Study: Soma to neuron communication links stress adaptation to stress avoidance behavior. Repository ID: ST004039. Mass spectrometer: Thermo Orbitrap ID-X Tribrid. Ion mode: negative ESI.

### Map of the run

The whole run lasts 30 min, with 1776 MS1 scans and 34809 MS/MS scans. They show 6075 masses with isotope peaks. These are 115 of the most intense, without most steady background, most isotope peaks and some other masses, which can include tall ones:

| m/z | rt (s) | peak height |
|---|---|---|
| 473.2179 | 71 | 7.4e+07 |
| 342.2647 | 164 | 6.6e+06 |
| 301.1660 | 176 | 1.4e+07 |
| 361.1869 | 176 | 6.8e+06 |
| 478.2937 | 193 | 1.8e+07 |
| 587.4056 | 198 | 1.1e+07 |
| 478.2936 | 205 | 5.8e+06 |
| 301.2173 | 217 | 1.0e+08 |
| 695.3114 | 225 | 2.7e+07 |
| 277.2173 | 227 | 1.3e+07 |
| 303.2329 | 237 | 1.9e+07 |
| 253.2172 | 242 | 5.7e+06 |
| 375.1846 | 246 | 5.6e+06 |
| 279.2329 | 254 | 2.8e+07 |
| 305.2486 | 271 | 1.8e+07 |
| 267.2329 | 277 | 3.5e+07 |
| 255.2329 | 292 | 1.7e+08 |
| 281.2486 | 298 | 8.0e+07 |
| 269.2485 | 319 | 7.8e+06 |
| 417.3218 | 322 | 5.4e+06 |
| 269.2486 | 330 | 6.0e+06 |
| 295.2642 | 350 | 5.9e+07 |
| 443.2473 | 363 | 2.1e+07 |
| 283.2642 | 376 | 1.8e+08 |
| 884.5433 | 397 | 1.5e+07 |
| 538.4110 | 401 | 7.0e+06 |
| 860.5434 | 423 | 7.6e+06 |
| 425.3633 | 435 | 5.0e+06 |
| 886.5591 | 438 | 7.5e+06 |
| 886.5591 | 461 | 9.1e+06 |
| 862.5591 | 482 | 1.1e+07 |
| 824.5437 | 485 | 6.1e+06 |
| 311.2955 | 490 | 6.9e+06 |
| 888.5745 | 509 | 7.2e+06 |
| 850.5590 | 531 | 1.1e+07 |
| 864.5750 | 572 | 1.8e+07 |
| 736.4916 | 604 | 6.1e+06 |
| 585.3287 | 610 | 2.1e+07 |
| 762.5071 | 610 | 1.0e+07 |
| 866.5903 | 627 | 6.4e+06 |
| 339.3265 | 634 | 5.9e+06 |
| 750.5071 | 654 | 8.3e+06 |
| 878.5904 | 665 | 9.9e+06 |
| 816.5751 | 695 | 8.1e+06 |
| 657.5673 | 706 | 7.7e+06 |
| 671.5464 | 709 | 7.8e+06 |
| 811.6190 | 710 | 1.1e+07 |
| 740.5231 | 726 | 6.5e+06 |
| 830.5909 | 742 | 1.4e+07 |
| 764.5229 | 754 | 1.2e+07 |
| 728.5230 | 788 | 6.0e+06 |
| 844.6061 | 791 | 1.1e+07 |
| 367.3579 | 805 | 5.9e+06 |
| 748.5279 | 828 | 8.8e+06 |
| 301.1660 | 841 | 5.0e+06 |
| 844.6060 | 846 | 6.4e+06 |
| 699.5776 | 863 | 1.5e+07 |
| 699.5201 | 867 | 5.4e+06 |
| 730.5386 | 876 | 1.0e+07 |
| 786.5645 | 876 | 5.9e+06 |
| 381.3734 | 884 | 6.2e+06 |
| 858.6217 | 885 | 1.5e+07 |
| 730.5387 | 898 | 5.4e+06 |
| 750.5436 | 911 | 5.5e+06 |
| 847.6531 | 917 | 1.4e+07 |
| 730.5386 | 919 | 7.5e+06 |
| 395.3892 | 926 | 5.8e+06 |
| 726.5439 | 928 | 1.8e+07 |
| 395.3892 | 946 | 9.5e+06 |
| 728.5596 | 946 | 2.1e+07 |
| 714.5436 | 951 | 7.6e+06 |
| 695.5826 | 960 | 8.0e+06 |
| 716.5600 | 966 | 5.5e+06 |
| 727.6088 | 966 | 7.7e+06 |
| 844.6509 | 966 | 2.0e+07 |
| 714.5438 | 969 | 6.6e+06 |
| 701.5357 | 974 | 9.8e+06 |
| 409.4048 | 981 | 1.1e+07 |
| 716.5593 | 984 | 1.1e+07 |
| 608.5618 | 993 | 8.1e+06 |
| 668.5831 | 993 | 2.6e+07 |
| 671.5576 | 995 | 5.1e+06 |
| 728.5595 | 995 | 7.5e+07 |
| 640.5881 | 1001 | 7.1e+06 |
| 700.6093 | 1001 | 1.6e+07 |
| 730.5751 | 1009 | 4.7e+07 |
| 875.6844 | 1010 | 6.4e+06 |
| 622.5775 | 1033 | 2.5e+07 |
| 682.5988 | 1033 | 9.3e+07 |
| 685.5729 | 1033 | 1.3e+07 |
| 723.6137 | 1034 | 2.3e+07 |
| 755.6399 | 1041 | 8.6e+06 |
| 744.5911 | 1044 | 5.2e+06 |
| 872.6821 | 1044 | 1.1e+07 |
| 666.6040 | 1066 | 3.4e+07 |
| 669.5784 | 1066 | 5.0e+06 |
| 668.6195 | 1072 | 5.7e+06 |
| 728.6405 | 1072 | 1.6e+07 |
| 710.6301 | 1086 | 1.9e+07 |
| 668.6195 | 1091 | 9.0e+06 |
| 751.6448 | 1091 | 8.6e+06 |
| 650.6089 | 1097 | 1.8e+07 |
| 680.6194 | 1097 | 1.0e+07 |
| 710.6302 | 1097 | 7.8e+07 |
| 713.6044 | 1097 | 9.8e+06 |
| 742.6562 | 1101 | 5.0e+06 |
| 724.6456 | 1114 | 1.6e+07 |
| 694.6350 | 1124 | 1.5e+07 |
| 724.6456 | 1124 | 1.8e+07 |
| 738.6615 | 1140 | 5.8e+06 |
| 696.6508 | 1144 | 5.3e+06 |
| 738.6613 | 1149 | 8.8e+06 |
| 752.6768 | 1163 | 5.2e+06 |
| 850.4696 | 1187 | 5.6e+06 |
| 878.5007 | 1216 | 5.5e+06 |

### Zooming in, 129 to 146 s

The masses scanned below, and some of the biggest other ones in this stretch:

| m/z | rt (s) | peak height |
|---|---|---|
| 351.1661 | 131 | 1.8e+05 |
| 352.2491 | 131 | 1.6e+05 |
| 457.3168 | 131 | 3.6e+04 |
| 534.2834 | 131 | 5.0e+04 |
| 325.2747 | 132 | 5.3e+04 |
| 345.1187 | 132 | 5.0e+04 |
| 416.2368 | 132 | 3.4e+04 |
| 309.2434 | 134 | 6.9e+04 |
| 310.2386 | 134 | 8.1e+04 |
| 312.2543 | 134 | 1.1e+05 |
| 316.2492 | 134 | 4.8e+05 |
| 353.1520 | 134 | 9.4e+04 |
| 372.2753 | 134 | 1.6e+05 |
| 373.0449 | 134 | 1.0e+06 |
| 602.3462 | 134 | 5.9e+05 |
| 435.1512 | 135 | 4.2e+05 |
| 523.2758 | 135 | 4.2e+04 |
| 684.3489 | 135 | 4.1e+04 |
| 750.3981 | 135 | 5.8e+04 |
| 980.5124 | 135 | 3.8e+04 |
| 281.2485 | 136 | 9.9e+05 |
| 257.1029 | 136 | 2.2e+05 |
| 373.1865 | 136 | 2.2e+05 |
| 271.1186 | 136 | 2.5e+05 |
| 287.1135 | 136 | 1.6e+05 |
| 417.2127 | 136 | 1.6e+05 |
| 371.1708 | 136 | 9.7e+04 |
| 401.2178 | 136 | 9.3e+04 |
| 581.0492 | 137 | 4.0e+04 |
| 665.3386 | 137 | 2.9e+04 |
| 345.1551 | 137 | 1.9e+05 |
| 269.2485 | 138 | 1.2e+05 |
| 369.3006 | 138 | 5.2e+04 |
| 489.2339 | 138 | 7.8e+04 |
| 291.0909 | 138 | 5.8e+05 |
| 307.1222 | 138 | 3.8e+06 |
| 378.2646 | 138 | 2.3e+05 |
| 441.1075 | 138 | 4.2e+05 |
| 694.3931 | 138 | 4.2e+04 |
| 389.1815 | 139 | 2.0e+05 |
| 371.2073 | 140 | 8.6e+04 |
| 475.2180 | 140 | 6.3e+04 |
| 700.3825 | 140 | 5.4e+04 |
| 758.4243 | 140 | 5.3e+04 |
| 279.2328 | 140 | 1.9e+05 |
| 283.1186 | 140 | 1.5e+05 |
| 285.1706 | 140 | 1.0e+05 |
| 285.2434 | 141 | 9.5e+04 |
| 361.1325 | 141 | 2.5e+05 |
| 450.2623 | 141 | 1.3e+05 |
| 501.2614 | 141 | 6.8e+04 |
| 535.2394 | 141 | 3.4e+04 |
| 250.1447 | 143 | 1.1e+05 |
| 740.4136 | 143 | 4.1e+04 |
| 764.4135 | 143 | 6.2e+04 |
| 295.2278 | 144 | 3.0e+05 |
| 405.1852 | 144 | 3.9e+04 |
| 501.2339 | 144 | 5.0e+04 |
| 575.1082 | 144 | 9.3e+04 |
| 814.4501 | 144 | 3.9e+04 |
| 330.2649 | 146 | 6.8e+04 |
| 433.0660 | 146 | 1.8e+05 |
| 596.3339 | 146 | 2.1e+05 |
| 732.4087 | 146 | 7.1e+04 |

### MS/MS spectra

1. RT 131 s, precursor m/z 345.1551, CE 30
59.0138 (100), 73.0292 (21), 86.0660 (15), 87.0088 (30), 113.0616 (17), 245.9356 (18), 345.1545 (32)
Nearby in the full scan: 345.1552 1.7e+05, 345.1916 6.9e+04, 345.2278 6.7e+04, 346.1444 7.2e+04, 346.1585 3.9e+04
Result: Ion formula C16H25O8-; adduct and structure open.
Peaks: 59.0138 C2H3O2-; 73.0292 C3H5O2-; 87.0088 C3H3O3-; 113.0616 C6H9O2-; 345.1545 C16H25O8- precursor

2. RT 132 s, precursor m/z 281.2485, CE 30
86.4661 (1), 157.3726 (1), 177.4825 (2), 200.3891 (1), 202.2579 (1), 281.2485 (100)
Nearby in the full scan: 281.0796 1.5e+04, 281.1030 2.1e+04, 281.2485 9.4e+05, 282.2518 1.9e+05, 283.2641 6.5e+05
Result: Ion formula probably C18H33O2-. This scan alone may not settle the call.

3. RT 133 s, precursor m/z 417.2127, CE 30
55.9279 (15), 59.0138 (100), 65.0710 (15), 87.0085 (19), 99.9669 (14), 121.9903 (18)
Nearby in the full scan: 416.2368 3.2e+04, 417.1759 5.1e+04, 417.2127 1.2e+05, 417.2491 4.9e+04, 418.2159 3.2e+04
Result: Ion formula C20H33O9-; adduct and structure open. This scan alone may not settle the call.
Peaks: 59.0138 C2H3O2-; 87.0085 C3H3O3-

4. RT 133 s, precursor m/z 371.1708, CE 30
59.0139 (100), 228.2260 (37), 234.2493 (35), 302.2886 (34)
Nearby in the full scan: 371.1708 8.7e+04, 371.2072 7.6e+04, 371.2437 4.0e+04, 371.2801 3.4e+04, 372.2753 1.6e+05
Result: Ion formula probably C18H27O8-. The spectrum may be mixed.

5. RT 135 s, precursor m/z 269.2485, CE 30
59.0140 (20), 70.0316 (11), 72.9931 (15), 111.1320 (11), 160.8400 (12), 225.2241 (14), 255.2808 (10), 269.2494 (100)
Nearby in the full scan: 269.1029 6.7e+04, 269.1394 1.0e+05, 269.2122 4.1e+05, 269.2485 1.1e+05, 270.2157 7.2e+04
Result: Ion formula probably C17H33O2-. This scan alone may not settle the call. The spectrum may be mixed.

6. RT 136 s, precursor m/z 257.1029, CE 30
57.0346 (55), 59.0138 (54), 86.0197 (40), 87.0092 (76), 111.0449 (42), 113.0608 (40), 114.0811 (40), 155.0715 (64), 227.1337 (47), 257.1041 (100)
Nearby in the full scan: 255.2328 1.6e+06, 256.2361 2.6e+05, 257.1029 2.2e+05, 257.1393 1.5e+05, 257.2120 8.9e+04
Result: Ion formula probably C12H17O6-. The spectrum may be mixed.
Peaks: 57.0346 C3H5O-; 59.0138 C2H3O2-; 87.0092 C3H3O3-; 111.0449 C6H7O2-; 113.0608 C6H9O2-; 155.0715 C8H11O3-; 257.1041 C12H17O6- precursor
Candidates for C12H18O6 [M-H]-, with the chance of each: 0.07 8alpha-Acetoxy-5alpha-hydroxy-7-oxodecan-10-olide, CC(=O)OC1CC(C)OC(=O)CCC(O)CC1=O; 0.03 CC(=O)CCC(C1OC1C(C)=O)C(C)(O)C(=O)O (in silico); 0.90 not listed

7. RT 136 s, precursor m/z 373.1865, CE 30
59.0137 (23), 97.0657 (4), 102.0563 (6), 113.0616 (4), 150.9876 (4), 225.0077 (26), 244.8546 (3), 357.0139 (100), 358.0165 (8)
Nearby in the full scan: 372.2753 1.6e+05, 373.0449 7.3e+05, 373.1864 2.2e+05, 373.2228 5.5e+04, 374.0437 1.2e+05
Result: Ion formula probably C18H29O8-. This scan alone may not settle the call. Some main peaks are unassigned, so the spectrum may be mixed. The spectrum may be mixed.

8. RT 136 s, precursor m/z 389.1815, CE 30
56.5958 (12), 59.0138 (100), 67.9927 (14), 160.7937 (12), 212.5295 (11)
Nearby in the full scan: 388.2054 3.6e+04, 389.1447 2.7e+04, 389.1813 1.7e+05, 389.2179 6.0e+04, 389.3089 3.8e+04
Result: Ion formula C18H29O9-; adduct and structure open. This scan alone may not settle the call.
Peaks: 59.0138 C2H3O2-

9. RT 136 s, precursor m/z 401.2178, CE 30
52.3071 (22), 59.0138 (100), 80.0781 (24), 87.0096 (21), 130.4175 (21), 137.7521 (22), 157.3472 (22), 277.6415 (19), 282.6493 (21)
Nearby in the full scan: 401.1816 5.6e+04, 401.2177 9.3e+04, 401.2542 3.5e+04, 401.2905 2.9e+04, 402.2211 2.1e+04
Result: Ion formula C20H33O8-; adduct and structure open. Some main peaks are unassigned, so the spectrum may be mixed. The spectrum may be mixed.

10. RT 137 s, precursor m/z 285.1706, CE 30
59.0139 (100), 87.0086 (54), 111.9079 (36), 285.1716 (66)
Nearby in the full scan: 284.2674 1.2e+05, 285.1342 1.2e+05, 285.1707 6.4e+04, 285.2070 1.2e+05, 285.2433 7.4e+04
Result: Ion formula probably C15H25O5-. The spectrum may be mixed.
Peaks: 59.0139 C2H3O2-; 87.0086 C3H3O3-; 285.1716 C15H25O5- precursor

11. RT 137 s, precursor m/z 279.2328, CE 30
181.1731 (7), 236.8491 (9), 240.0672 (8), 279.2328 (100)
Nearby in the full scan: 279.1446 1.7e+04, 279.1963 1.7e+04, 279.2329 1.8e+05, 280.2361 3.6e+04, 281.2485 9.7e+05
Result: Ion formula C18H31O2-; adduct and structure open. Another ion of the same compound would help confirm this.

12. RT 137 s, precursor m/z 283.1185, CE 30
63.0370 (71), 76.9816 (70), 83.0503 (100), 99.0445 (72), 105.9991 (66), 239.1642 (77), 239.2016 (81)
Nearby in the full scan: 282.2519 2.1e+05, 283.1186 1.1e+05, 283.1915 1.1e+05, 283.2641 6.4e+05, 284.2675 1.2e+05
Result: Ion formula probably C14H19O6-. This scan alone may not settle the call. The spectrum may be mixed.

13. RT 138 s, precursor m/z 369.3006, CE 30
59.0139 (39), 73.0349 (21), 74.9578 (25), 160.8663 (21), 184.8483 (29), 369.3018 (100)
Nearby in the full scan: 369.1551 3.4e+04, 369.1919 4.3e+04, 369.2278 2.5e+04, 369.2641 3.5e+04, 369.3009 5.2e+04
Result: Ion formula C22H41O4-; adduct and structure open. The spectrum may be mixed.

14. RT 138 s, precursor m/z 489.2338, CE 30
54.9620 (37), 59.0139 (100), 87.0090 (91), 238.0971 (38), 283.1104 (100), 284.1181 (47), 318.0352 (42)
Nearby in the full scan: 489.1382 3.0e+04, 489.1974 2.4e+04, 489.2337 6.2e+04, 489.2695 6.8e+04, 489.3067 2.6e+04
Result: Ion formula probably C23H37O11-. This scan alone may not settle the call. Some main peaks are unassigned, so the spectrum may be mixed. The spectrum may be mixed.

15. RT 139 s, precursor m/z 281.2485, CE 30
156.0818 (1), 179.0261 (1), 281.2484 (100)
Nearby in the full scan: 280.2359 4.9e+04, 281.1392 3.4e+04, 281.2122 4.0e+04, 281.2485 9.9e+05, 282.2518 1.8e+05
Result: Ion formula probably C18H33O2-. This scan alone may not settle the call.

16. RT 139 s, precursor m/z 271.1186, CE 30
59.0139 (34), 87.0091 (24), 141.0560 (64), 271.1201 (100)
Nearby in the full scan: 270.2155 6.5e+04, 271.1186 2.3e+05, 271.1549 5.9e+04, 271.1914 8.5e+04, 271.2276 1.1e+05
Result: Ion formula probably C13H19O6-. The spectrum may be mixed.
Peaks: 59.0139 C2H3O2-; 87.0091 C3H3O3-; 141.0560 C7H9O3-; 271.1201 C13H19O6- precursor

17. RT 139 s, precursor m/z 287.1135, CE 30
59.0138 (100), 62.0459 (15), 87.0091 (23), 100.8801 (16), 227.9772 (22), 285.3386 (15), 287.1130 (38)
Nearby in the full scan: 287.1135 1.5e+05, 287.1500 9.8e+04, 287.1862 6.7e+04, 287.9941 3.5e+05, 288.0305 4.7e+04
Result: Ion formula probably C13H19O7-. The spectrum may be mixed.
Peaks: 59.0138 C2H3O2-; 87.0091 C3H3O3-; 287.1130 C13H19O7- precursor

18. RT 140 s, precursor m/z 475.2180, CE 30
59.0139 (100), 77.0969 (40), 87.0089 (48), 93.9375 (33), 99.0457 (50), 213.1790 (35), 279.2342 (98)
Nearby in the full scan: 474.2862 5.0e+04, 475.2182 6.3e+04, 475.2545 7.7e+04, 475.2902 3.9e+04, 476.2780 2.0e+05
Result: Ion formula probably C22H35O11-. Another ion of the same compound would help confirm this. The spectrum may be mixed.

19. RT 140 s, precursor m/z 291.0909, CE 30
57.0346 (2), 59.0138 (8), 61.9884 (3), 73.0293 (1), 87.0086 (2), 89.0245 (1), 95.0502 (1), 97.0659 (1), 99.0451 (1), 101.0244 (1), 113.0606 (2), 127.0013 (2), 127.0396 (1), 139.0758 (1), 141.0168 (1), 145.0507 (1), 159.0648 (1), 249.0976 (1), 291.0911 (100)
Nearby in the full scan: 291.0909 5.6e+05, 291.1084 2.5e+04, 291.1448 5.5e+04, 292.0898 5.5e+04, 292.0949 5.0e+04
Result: No formula scored well. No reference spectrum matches.

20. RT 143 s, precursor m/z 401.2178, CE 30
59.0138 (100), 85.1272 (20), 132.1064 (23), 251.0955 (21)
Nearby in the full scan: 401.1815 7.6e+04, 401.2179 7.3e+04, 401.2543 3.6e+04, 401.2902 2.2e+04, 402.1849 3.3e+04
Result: Ion formula probably C20H33O8-. The spectrum may be mixed.
Peaks: 59.0138 C2H3O2-

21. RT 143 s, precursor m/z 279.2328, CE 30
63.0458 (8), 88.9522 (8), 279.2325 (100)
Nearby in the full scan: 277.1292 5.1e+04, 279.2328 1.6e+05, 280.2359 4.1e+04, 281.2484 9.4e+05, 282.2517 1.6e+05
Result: Ion formula probably C18H31O2-. This scan alone may not settle the call.

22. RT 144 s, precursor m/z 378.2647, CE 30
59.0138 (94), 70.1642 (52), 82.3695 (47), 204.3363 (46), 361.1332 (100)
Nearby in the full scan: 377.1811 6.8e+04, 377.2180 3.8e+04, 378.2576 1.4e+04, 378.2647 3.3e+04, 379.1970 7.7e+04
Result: Ion formula probably C22H36NO4-. This scan alone may not settle the call. Some main peaks are unassigned, so the spectrum may be mixed.

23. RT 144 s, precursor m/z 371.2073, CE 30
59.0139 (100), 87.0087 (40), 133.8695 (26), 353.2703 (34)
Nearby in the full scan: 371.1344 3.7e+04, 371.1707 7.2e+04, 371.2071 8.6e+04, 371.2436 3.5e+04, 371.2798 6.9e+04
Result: Ion formula probably C19H31O7-. The spectrum may be mixed.
Peaks: 59.0139 C2H3O2-; 87.0087 C3H3O3-

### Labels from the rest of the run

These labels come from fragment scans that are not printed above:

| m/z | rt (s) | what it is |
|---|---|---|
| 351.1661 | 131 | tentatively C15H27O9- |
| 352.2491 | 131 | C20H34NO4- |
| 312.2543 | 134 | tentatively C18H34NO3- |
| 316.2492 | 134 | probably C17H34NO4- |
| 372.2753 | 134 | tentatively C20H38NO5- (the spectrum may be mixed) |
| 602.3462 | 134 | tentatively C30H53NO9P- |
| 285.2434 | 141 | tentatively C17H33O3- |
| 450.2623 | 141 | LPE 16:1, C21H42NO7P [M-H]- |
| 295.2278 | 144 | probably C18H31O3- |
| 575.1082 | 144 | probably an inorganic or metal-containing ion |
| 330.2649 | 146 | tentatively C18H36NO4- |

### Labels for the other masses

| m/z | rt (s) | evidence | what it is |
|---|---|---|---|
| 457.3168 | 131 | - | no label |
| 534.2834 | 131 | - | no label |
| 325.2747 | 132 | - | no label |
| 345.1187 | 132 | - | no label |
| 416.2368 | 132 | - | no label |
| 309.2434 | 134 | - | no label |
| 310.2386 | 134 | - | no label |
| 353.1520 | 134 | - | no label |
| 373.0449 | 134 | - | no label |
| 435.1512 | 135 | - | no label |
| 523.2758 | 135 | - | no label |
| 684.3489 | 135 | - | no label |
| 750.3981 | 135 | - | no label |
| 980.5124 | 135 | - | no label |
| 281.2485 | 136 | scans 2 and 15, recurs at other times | tentatively C18H33O2- (perhaps background, or a peak's tail) |
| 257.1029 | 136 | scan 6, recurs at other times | tentatively C12H17O6- (the spectrum may be mixed) (perhaps background, or a peak's tail) |
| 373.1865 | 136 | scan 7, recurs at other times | tentatively C18H29O8- (the spectrum may be mixed) (perhaps background, or a peak's tail) |
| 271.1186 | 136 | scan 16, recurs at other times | tentatively C13H19O6- (the spectrum may be mixed) (perhaps background, or a peak's tail) |
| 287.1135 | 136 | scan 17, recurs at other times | tentatively C13H19O7- (the spectrum may be mixed) (perhaps background, or a peak's tail) |
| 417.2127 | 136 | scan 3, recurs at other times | probably C20H33O9- (perhaps background, or a peak's tail) |
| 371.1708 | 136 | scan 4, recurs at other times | tentatively C18H27O8- (the spectrum may be mixed) (perhaps background, or a peak's tail) |
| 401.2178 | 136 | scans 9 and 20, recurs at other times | probably C20H33O8- (the spectrum may be mixed) (perhaps background, or a peak's tail) |
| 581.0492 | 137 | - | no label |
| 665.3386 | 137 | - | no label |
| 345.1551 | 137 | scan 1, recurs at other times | C16H25O8- (perhaps background, or a peak's tail) |
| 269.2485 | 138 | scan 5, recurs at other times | tentatively C17H33O2- (the spectrum may be mixed) (perhaps background, or a peak's tail) |
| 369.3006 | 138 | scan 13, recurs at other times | probably C22H41O4- (the spectrum may be mixed) (perhaps background, or a peak's tail) |
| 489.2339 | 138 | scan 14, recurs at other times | tentatively C23H37O11- (the spectrum may be mixed) (perhaps background, or a peak's tail) |
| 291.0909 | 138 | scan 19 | no label |
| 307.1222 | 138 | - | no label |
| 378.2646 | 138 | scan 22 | tentatively C22H36NO4- (the spectrum may be mixed) |
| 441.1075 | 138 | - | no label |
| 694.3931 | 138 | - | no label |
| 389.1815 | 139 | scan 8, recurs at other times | probably C18H29O9- (perhaps background, or a peak's tail) |
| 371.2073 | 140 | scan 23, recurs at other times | tentatively C19H31O7- (the spectrum may be mixed) (perhaps background, or a peak's tail) |
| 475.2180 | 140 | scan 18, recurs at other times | tentatively C22H35O11- (the spectrum may be mixed) (perhaps background, or a peak's tail) |
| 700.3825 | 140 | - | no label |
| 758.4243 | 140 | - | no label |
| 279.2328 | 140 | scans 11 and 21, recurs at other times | probably C18H31O2- (perhaps background, or a peak's tail) |
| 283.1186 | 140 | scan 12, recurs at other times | tentatively C14H19O6- (the spectrum may be mixed) (perhaps background, or a peak's tail) |
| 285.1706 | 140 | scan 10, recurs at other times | tentatively C15H25O5- (the spectrum may be mixed) (perhaps background, or a peak's tail) |
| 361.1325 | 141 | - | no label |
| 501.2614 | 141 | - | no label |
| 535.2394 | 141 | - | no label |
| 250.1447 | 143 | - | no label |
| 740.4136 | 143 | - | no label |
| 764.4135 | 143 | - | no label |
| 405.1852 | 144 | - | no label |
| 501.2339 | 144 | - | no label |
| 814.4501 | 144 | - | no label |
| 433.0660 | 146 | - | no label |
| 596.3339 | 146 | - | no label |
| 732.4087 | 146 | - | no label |